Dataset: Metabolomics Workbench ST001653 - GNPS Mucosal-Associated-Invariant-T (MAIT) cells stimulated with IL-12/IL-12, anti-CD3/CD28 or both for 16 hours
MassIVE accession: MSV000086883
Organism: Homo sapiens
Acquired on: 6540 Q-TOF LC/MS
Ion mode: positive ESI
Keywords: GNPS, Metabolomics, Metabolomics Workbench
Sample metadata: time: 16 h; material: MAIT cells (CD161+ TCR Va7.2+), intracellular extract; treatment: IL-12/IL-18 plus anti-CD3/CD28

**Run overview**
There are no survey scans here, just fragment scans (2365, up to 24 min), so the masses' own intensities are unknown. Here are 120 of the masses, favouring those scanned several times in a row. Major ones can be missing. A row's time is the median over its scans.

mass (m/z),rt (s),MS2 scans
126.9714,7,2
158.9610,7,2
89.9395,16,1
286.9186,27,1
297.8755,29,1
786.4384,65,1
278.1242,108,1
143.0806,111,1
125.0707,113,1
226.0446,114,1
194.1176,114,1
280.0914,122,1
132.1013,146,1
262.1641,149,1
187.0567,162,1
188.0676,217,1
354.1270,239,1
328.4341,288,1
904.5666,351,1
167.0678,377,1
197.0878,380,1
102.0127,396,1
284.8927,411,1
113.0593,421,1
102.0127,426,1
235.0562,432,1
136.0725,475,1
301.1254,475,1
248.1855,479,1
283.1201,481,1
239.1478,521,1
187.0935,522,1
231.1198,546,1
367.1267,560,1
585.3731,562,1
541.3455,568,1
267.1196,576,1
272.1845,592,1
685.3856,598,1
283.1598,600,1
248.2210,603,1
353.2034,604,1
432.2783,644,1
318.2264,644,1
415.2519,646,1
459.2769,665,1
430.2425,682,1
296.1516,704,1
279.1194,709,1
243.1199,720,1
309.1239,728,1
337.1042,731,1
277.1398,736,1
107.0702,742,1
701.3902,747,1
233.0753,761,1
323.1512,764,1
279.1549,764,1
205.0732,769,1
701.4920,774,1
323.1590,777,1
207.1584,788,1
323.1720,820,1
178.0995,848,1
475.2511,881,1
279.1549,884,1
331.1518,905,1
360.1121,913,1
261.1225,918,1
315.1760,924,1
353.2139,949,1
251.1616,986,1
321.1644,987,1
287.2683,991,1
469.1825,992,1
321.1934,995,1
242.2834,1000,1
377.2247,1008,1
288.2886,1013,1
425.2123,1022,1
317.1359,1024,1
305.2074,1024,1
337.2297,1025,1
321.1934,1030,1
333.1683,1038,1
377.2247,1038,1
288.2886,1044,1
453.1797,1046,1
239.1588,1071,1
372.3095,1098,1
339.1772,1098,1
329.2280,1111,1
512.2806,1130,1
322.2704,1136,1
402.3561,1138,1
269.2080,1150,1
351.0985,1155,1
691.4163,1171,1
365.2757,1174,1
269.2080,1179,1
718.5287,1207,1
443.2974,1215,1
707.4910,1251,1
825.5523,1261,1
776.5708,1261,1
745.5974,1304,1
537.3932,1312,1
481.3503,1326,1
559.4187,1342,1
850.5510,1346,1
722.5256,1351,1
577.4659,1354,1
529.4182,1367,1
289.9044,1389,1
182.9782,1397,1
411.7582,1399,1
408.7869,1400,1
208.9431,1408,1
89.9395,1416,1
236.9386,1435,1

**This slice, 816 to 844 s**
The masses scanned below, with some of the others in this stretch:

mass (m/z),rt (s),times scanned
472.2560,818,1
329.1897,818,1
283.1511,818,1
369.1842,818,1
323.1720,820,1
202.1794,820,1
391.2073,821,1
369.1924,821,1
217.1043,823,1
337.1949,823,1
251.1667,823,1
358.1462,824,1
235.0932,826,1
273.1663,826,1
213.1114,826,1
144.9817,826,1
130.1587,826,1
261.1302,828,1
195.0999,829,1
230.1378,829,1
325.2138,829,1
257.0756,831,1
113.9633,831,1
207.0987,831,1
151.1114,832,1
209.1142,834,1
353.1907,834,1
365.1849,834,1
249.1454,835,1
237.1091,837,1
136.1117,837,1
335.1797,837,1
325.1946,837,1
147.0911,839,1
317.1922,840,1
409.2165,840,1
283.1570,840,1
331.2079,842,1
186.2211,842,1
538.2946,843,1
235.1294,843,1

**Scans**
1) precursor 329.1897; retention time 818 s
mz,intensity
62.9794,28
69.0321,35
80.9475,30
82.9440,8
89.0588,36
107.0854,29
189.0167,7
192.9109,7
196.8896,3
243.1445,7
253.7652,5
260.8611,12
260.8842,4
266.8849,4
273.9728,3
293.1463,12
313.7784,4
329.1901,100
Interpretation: Not annotated.

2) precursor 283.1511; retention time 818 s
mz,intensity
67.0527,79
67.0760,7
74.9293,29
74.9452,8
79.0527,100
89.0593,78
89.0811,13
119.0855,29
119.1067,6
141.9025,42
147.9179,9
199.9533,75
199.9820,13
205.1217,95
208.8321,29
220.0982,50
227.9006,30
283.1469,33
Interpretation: Unknown.

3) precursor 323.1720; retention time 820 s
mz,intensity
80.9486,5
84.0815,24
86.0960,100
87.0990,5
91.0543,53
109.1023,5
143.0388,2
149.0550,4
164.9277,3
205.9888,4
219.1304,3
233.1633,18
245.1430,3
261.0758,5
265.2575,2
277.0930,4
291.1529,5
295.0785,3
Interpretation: Unknown.

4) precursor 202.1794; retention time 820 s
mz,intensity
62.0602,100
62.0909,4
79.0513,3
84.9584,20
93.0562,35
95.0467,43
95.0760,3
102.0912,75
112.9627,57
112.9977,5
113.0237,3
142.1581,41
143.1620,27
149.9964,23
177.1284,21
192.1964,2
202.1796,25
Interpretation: [M+H]+ of C11H23NO2; best candidate, uncertain: 4-Hydroxy-1-(2-hydroxyethyl)-2,2,6,6-tetramethylpiperidine, CC1(C)CC(O)CC(C)(C)N1CCO.

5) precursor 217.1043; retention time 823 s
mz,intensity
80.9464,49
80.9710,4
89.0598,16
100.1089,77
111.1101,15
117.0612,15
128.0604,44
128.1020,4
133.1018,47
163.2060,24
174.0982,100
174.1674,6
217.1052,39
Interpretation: Mass differences fit HNCO to 174.0982.

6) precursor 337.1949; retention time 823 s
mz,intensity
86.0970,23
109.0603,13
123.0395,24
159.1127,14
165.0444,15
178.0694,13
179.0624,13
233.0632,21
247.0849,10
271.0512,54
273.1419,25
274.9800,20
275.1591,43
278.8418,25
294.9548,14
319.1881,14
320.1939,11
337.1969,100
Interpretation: Not annotated.

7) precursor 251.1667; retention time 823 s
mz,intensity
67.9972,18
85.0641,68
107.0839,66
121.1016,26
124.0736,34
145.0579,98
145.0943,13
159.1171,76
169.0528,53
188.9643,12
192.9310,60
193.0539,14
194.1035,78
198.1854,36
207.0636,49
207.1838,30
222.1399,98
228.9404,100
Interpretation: No annotation.

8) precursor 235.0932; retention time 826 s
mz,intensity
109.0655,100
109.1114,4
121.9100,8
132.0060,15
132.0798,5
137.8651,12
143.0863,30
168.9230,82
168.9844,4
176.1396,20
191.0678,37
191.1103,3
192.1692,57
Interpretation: Ion formula probably C11H16NaO4+. This ion alone may not settle the call. Some main peaks are unassigned, so the spectrum may be mixed.

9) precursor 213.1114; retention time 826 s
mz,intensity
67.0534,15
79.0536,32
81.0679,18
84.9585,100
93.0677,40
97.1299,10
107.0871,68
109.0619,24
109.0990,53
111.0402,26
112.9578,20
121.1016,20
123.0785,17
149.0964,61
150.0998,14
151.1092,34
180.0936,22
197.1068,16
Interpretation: Ion formula probably C11H17O4+. Some main peaks are unassigned, so the spectrum may be mixed.

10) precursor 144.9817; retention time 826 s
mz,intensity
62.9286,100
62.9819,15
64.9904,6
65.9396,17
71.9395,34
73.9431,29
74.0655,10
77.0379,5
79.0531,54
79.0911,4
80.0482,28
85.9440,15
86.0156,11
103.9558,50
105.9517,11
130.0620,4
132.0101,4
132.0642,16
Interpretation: Likely inorganic or metal-containing ion. This scan alone may not settle the call. Estimated probability 0.77.

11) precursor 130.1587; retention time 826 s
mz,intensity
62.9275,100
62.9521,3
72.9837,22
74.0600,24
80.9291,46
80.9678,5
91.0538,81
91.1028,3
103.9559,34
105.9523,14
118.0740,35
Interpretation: Ion formula probably C8H20N+. Some main peaks are unassigned, so the spectrum may be mixed.

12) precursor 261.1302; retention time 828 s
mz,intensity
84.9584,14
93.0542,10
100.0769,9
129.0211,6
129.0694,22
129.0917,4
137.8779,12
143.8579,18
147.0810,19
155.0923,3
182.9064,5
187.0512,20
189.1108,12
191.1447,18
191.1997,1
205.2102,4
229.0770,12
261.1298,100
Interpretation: No annotation.

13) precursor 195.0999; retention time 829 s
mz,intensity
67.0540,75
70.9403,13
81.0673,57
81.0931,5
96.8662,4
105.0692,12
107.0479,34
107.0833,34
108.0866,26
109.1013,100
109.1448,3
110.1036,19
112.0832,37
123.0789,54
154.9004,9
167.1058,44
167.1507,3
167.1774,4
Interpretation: Mass differences fit CO to 167.1058.

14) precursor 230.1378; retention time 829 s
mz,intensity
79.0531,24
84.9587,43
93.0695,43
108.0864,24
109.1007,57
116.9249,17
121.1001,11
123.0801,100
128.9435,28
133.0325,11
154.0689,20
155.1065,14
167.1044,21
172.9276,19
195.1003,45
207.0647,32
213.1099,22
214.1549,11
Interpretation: Composition C11H20NO4+; not identified further.

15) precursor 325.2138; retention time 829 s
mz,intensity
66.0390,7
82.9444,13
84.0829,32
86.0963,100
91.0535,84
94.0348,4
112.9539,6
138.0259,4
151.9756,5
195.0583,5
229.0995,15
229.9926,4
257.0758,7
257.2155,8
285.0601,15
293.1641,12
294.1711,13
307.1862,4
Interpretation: Mass differences fit CH5N to 294.1711.

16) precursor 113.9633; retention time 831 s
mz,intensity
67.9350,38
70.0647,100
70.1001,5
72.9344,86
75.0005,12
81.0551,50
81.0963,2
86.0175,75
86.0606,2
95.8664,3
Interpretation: Likely inorganic or metal-containing ion. This scan alone may not settle the call. Estimated probability 0.65.

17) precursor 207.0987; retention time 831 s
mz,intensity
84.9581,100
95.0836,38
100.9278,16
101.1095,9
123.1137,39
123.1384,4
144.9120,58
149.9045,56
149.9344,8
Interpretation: Ion formula probably C10H16NaO3+. This ion alone may not settle the call. Some main peaks are unassigned, so the spectrum may be mixed.

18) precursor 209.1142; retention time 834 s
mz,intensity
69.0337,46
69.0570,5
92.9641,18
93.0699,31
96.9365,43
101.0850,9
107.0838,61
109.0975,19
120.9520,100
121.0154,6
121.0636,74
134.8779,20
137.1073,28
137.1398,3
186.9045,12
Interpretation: No confident match or formula.

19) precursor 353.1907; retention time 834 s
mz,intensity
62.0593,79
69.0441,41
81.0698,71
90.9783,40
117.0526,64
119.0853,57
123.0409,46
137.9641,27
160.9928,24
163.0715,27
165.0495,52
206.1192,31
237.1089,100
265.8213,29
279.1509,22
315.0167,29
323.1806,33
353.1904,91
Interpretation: Mass differences fit CH2O to 323.1806. Ranked ion formulas (unconfirmed): C14H29N2O8+, score 0.11.

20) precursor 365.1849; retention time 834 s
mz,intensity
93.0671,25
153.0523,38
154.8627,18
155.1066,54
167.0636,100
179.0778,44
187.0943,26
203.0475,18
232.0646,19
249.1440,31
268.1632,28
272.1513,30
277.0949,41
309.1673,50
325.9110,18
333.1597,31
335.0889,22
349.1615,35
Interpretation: Mass differences fit CH4O to 333.1597.

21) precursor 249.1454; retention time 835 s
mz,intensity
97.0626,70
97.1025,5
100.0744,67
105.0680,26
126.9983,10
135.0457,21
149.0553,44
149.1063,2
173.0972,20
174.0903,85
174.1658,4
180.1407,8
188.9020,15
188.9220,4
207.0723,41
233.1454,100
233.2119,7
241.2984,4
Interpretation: Ion formula probably C13H22NaO3+. Some main peaks are unassigned, so the spectrum may be mixed.

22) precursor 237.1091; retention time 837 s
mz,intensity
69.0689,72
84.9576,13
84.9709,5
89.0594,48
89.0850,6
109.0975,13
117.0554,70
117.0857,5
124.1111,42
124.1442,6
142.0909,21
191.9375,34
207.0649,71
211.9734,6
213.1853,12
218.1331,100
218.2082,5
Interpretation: Ion formula probably C11H18NaO4+. This scan alone may not settle the call.

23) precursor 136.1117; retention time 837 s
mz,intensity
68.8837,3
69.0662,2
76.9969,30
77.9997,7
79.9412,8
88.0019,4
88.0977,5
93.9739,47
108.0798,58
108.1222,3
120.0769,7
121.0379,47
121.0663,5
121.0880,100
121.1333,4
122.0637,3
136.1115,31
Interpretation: Composition C9H14N+; not identified further. Estimated probability 0.96.
Annotated peaks:
- m/z 108.0798 C7H10N+ (loss of C2H4)
- m/z 121.0880 C8H11N+•
- m/z 136.1115 C9H14N+ precursor

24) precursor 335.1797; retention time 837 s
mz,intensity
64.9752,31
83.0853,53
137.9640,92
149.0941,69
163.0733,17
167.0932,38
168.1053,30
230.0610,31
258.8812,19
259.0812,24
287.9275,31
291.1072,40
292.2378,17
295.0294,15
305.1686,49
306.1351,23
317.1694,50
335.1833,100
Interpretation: Mass differences fit H2O to 317.1694, CH2O to 305.1686.

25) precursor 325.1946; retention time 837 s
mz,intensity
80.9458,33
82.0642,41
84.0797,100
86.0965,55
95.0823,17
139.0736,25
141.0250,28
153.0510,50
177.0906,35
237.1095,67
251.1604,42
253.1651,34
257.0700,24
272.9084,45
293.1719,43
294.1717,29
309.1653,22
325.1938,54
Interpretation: Not annotated.

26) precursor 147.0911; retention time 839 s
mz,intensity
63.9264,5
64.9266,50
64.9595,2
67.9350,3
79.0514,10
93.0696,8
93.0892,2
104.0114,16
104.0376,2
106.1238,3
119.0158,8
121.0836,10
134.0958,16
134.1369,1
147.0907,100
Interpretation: Ion formula probably C9H11N2+. This scan alone may not settle the call.

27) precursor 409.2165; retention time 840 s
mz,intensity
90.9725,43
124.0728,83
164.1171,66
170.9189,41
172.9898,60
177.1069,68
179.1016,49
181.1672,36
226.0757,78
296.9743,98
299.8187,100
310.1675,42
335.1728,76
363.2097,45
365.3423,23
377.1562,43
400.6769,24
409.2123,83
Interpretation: Mass differences fit CH2O2 to 363.2097.

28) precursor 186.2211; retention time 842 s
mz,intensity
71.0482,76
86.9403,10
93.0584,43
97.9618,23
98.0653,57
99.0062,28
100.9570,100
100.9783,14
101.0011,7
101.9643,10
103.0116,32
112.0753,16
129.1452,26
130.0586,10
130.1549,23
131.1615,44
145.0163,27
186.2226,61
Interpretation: Ion formula probably C12H28N+. Some main peaks are unassigned, so the spectrum may be mixed.

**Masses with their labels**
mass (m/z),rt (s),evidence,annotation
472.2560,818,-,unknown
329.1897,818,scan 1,unknown
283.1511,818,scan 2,unknown
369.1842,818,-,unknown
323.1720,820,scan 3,unknown
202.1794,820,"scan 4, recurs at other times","tentatively 4-Hydroxy-1-(2-hydroxyethyl)-2,2,6,6-tetramethylpiperidine, C11H23NO2 [M+H]+, usually a lab contaminant (perhaps background, or a peak's tail)"
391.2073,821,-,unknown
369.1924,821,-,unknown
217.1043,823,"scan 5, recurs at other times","unknown (perhaps background, or a peak's tail)"
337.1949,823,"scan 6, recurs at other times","unknown (perhaps background, or a peak's tail)"
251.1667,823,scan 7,unknown
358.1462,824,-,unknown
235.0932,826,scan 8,tentatively C11H16NaO4+ (the spectrum may be mixed)
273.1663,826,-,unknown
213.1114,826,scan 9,tentatively C11H17O4+ (the spectrum may be mixed)
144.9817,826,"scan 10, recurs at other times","probably an inorganic or metal-containing ion (perhaps background, or a peak's tail)"
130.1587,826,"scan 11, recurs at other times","tentatively C8H20N+ (the spectrum may be mixed) (perhaps background, or a peak's tail)"
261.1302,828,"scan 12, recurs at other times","unknown (perhaps background, or a peak's tail)"
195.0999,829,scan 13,unknown
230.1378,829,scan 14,probably C11H20NO4+
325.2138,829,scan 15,unknown
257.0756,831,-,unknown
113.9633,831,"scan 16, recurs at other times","probably an inorganic or metal-containing ion (perhaps background, or a peak's tail)"
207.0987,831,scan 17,tentatively C10H16NaO3+ (the spectrum may be mixed)
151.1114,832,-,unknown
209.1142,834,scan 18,unknown
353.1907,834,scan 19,unknown
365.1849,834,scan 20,unknown
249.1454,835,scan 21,tentatively C13H22NaO3+ (the spectrum may be mixed)
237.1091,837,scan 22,tentatively C11H18NaO4+
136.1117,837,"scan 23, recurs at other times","C9H14N+ (perhaps background, or a peak's tail)"
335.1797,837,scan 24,unknown
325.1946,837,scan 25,unknown
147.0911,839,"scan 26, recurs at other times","tentatively C9H11N2+ (perhaps background, or a peak's tail)"
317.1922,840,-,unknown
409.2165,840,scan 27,unknown
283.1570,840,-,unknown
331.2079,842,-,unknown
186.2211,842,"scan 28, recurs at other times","tentatively C12H28N+ (the spectrum may be mixed) (perhaps background, or a peak's tail)"
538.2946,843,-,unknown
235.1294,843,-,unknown